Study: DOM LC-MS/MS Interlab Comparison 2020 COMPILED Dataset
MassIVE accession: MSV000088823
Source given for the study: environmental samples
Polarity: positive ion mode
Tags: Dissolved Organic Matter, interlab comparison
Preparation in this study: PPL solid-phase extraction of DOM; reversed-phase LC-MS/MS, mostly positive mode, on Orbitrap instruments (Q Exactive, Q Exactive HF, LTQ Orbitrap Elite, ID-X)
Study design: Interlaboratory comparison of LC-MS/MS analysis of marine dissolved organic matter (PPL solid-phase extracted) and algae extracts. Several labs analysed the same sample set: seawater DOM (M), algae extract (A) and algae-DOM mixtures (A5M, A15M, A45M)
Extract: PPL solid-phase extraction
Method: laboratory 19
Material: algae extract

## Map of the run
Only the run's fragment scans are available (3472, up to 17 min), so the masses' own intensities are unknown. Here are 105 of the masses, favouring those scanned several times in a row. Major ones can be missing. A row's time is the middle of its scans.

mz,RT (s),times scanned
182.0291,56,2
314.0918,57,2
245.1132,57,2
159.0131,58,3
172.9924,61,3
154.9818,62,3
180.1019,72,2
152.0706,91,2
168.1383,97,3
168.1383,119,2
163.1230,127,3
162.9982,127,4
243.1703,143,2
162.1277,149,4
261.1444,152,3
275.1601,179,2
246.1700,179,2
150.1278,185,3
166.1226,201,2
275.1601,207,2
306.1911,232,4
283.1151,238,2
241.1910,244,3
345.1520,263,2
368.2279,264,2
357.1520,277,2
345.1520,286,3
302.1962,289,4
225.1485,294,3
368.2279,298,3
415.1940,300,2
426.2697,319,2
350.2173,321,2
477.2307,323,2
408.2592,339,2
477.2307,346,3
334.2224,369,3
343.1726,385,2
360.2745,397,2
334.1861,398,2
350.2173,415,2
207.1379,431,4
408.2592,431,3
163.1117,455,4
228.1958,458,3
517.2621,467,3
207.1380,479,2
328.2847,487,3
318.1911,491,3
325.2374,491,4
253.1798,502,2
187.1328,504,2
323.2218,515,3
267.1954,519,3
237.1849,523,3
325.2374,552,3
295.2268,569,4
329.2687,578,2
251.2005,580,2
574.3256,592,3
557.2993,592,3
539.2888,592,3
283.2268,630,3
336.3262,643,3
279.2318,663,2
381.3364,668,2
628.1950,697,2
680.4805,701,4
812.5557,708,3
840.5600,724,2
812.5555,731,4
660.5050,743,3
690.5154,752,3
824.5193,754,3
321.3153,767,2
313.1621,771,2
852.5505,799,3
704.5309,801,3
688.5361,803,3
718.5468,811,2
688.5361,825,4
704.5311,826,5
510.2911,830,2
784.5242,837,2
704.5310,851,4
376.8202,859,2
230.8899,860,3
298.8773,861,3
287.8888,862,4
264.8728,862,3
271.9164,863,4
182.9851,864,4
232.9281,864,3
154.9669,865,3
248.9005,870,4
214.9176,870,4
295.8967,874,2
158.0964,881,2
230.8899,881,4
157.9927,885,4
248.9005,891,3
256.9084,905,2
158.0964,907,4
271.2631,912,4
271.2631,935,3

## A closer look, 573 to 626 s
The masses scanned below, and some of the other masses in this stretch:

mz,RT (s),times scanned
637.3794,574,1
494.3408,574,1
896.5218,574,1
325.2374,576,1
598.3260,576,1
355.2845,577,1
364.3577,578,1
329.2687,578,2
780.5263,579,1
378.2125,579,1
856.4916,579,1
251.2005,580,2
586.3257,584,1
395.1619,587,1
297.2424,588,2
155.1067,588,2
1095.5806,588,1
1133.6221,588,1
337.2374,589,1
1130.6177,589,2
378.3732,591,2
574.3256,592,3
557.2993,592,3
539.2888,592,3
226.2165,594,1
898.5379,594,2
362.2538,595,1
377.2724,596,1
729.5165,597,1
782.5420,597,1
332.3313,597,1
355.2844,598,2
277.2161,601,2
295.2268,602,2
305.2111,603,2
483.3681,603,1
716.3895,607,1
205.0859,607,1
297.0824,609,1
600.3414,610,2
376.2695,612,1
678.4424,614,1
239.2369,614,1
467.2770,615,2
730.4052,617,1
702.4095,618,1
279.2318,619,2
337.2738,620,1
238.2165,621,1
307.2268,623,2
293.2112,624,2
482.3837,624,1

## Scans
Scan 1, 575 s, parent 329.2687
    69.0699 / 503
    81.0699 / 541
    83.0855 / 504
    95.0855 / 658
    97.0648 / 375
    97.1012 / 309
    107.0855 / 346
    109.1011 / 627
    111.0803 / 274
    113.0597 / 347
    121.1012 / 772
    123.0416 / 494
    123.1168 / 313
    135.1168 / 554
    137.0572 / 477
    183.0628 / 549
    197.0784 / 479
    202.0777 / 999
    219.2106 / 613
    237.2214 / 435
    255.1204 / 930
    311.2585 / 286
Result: Assigned product ions: 109.1011 C8H13+, 95.0855 C7H11+. The ion is C19H37O4+. Estimated probability 1.00. Class: Glycerolipids.

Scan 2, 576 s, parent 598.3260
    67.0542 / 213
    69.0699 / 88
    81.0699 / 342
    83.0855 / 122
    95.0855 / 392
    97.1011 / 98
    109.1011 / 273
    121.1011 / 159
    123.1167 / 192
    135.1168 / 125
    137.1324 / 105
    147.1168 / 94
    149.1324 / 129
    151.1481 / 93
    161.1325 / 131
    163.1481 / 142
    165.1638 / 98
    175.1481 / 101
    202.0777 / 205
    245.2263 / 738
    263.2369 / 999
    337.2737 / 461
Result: Assigned ions: 263.2369 C18H31O+, 245.2263 C18H29+. A weak lead: SQMG 18:2, C27H48O11S, [M+NH4]+. Estimated probability 0.57.

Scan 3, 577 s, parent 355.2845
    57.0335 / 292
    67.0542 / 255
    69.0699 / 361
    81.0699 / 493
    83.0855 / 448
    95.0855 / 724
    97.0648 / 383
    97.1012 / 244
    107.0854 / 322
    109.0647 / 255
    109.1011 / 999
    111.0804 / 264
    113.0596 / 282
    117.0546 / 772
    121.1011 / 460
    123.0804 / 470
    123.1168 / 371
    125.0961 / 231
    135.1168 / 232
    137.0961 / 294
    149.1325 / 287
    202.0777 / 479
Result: Assigned product ions: 117.0546 C5H9O3+, 109.1011 C8H13+, 95.0855 C7H11+. Likely formula C21H38O4 ([M+H]+, ion C21H39O4+). Estimated probability 0.72.

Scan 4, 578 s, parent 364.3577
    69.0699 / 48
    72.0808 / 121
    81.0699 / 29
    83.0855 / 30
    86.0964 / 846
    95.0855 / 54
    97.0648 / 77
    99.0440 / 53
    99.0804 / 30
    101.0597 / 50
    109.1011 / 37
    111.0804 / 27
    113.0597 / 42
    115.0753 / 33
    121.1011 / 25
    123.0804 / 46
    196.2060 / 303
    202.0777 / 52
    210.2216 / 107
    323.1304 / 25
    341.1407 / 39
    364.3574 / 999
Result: Fragments: 210.2216 C14H28N+, 196.2060 C13H26N+, 97.0648 C6H9O+, 95.0855 C7H11+, 86.0964 C5H12N+, 72.0808 C4H10N+. Tentative composition C24H46NO+. Estimated probability 0.84.

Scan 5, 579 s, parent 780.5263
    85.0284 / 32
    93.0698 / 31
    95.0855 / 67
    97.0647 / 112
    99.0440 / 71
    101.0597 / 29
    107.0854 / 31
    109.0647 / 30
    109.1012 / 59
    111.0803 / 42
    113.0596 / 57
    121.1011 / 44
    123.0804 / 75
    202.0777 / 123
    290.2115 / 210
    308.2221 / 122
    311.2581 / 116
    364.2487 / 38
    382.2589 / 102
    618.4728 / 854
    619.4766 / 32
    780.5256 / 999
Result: Precursor loses C6H10O5 to 618.4728. By mass alone: 113.0596 C6H9O2+, 109.1012 C8H13+, 99.0440 C5H7O2+, 97.0647 C6H9O+, 95.0855 C7H11+.

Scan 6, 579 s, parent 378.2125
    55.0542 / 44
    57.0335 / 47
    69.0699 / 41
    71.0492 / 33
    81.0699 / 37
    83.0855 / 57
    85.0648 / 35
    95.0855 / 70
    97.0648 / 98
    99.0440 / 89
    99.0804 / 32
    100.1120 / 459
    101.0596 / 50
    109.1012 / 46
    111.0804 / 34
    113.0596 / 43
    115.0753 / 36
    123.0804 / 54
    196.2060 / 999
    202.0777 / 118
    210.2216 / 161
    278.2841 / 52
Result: The ion is C17H32NO8+. A better scan would help confirm this. Estimated probability 0.91.

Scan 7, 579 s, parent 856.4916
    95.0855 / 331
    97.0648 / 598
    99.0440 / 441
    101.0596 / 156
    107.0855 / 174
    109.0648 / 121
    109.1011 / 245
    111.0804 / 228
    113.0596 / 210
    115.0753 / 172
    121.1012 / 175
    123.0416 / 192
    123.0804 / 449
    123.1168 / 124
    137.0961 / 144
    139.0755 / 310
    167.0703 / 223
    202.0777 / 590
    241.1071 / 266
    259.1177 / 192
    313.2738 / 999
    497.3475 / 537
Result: By mass alone: 139.0755 C8H11O2+, 109.1011 C8H13+, 99.0440 C5H7O2+, 97.0648 C6H9O+, 95.0855 C7H11+.

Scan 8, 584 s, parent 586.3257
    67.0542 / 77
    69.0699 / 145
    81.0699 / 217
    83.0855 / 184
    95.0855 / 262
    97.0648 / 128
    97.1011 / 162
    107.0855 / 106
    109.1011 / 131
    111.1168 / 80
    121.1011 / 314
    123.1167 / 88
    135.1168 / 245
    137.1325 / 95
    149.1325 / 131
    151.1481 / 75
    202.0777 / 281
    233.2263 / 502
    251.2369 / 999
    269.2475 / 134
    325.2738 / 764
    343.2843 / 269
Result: Tentative formulas, best first: C29H49ClN3O7+ 0.12. By mass alone: 135.1168 C10H15+, 97.1011 C7H13+, 95.0855 C7H11+, 83.0855 C6H11+, 81.0699 C6H9+.

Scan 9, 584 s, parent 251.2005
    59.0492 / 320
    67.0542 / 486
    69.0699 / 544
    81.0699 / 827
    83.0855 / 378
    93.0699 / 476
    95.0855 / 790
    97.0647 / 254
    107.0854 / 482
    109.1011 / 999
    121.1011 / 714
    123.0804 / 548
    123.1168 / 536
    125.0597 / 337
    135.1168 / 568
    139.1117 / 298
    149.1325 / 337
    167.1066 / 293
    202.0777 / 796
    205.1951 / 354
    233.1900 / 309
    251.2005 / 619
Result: Fragments: 109.1011 C8H13+, 95.0855 C7H11+, 81.0699 C6H9+. Likely formula C16H26O2 ([M+H]+, ion C16H27O2+). Estimated probability 0.88.
Candidates for C16H26O2 [M+H]+, with the chance of each:
Sclareolide, CC1(C)CCCC2(C)C1CCC1(C)OC(=O)CC12 0.05
other 0.95

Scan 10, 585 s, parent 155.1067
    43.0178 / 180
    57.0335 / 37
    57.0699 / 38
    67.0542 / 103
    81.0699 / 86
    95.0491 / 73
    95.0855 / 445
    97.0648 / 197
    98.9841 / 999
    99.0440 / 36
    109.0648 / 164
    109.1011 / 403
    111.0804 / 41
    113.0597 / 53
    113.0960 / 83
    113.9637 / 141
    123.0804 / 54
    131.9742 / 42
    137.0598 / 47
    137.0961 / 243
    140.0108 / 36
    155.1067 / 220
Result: Assigned ions: 109.1011 C8H13+, 109.0648 C7H9O+, 97.0648 C6H9O+, 95.0855 C7H11+, 67.0542 C5H7+, 43.0178 C2H3O+. Likely formula C9H14O2 ([M+H]+, ion C9H15O2+). Estimated probability 0.84.

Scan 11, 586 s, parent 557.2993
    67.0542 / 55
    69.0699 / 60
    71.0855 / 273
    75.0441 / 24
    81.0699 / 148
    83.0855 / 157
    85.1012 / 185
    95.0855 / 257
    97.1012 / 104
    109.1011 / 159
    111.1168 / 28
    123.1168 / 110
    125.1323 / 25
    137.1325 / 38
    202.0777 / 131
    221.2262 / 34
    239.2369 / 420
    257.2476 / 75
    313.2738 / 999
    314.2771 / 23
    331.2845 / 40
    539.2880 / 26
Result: Assigned product ions: 313.2738 C19H37O3+, 239.2369 C16H31O+, 71.0855 C5H11+. Likely the lipid SQMG 16:0 (C25H48O11S, [M+H]+). Estimated probability 0.72.

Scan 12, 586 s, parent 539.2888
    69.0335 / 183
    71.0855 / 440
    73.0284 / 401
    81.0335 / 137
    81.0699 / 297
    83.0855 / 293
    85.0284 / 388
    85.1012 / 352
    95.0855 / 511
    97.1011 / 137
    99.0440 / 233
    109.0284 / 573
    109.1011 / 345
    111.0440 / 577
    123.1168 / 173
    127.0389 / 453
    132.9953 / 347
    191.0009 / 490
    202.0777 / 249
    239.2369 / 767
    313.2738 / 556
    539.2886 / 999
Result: Appears at about the same time as scan 11, and together they fit one molecule, C25H48O11S, as [M+H]+ there and [M+H-H2O]+ here. Going by this scan only: Tentative formulas, best first: C25H47O10S+ 0.12. By mass alone: 127.0389 C6H7O3+, 111.0440 C6H7O2+, 109.0284 C6H5O2+, 95.0855 C7H11+, 71.0855 C5H11+.

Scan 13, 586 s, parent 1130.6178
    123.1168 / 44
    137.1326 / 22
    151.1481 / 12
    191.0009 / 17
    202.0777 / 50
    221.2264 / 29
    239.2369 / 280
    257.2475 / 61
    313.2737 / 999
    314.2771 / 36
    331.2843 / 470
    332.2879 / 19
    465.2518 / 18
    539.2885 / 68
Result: Comes out with scan 11, and the two masses fit one molecule, C25H48O11S, as [M+H]+ there and [2M+NH4]+ here. A weak lead: SQMG 16:0, C25H48O11S, [2M+NH4]+. This ion alone may not settle the call. Estimated probability 0.53.

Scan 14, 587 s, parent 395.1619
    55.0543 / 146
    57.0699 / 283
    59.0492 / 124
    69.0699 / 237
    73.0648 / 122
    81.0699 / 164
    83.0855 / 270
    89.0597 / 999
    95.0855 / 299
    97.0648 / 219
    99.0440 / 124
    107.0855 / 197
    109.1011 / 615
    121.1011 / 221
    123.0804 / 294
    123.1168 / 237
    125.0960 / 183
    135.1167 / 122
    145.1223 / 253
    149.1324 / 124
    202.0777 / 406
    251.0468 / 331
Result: Likely formula C20H27O6P ([M+H]+, ion C20H28O6P+). A better scan would help confirm this. Estimated probability 0.88.
Candidates for C20H27O6P [M+H]+, with the chance of each:
CCCCOCCOCCOP(=O)(Oc1ccccc1)Oc1ccccc1 (in silico) 0.16
other 0.84

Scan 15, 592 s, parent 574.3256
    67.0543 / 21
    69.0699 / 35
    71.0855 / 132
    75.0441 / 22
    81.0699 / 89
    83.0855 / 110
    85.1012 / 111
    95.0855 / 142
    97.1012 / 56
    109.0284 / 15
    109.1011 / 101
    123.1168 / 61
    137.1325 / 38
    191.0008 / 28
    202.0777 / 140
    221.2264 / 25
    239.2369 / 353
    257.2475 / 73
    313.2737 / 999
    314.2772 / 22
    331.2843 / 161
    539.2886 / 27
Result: Comes out with scan 11, and together they fit one molecule, C25H48O11S, as [M+H]+ there and [M+NH4]+ here. Assigned product ions: 331.2843 C19H39O4+, 313.2737 C19H37O3+, 239.2369 C16H31O+. A weak lead: SQMG 16:0, C25H48O11S, [M+NH4]+. Estimated probability 0.59.

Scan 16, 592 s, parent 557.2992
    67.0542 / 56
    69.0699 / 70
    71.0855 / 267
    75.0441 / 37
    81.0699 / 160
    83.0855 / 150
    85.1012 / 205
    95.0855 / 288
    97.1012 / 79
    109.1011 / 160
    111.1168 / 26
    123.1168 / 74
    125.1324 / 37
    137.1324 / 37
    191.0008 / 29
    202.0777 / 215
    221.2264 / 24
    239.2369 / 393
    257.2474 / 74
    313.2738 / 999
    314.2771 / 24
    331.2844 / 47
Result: Likely the lipid SQMG 16:0 (C25H48O11S, [M+H]+). Estimated probability 0.72.

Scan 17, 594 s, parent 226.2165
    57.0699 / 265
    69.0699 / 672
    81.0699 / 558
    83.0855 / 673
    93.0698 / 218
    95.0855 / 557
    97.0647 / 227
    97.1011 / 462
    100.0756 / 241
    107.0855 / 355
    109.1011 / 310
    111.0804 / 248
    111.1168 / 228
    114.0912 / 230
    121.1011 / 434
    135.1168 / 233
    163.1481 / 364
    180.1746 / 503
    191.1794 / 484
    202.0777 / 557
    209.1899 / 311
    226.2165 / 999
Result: Peaks explained: 191.1794 C14H23+, 180.1746 C12H22N+, 95.0855 C7H11+, 83.0855 C6H11+, 81.0699 C6H9+, 69.0699 C5H9+. Likely formula C14H27NO ([M+H]+, ion C14H28NO+). Estimated probability 0.93.

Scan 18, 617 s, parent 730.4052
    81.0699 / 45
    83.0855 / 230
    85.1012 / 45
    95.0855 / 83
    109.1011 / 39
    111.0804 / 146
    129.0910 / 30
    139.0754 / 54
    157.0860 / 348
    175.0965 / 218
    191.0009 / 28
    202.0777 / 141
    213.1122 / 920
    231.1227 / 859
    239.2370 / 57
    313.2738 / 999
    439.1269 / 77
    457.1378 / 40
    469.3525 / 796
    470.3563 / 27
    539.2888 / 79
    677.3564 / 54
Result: A weak lead: SQDG 24:1;O2, C33H60O14S, [M+NH4]+. Estimated probability 0.90.

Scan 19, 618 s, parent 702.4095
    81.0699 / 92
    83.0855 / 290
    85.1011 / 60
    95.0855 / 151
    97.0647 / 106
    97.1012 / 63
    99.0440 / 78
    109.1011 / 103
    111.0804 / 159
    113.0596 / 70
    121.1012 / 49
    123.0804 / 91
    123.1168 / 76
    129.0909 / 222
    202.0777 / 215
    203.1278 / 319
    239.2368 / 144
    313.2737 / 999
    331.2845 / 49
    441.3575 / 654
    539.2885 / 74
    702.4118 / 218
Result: Fragments: 441.3575 C26H49O5+, 313.2737 C19H37O3+, 203.1278 C10H19O4+. A weak lead: SQDG 23:0;O, C32H60O13S, [M+NH4]+. Estimated probability 0.51.

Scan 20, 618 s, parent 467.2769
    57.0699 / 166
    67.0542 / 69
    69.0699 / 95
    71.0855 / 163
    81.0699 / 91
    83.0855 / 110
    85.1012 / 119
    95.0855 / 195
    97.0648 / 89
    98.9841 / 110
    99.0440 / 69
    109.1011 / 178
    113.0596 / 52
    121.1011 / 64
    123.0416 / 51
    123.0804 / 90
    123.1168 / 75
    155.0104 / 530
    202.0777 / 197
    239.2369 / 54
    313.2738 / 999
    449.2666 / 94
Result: Fragment formulas: 313.2738 C19H37O3+, 155.0104 C3H8O5P+, 95.0855 C7H11+. Tentative composition C22H44O8P+. Estimated probability 0.68.

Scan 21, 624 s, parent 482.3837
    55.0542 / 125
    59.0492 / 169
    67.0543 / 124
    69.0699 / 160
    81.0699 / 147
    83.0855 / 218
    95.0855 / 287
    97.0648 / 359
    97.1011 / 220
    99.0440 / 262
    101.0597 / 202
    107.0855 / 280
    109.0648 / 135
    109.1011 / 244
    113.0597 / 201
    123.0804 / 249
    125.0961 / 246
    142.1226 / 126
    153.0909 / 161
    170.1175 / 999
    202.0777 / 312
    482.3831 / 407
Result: Tentative composition C28H52NO5+. This ion alone may not settle the call. Estimated probability 0.79.

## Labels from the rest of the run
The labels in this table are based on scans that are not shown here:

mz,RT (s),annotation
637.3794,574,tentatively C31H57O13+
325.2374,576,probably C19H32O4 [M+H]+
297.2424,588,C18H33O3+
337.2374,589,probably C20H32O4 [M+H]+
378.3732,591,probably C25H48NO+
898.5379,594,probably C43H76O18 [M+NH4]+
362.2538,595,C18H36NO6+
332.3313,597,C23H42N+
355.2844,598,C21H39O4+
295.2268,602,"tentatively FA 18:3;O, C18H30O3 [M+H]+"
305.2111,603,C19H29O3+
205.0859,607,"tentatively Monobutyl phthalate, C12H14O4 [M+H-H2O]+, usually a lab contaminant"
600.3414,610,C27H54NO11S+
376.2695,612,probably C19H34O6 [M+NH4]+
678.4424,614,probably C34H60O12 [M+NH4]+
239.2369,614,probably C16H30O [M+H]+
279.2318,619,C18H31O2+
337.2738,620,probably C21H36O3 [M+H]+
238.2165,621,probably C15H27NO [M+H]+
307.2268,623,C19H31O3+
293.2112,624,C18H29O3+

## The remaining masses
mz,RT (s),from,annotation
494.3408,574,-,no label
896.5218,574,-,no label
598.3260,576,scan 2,"tentatively SQMG 18:2, C27H48O11S [M+NH4]+"
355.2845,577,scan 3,probably C21H38O4 [M+H]+
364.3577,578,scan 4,tentatively C24H46NO+
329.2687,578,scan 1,C19H37O4+
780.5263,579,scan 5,no label
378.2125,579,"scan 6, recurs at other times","probably C17H32NO8+ (perhaps background, or a peak's tail)"
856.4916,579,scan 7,no label
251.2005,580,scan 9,probably C16H26O2 [M+H]+
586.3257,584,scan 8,no label
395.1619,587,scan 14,probably C20H27O6P [M+H]+
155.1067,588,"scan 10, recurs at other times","probably C9H14O2 [M+H]+ (perhaps background, or a peak's tail)"
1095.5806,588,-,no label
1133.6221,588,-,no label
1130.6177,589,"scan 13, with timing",probably [2M+NH4]+ of the molecule that gives 557.2993 (likely SQMG 16:0)
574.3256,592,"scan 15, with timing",probably [M+NH4]+ of the molecule that gives 557.2993 (likely SQMG 16:0)
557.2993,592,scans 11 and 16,"likely SQMG 16:0, C25H48O11S [M+H]+"
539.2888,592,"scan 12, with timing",probably [M+H-H2O]+ of the molecule that gives 557.2993 (likely SQMG 16:0)
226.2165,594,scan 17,probably C14H27NO [M+H]+
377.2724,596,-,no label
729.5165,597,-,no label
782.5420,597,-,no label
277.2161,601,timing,probably [M+H-H2O]+ of the molecule that gives 295.2268 (tentatively FA 18:3;O)
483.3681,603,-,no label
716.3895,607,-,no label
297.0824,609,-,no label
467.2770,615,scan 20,tentatively C22H44O8P+
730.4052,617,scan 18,"tentatively SQDG 24:1;O2, C33H60O14S [M+NH4]+"
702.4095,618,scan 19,"tentatively SQDG 23:0;O, C32H60O13S [M+NH4]+"
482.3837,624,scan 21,tentatively C28H52NO5+

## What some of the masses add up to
- At 592 s, 4 masses probably come from one molecule, likely SQMG 16:0 (C25H48O11S): 557.2993 [M+H]+, 574.3256 [M+NH4]+, 539.2888 [M+H-H2O]+ and 1130.6177 [2M+NH4]+.
- At 602 s, 2 masses probably come from one molecule, tentatively FA 18:3;O (C18H30O3): 295.2268 [M+H]+ and 277.2161 [M+H-H2O]+.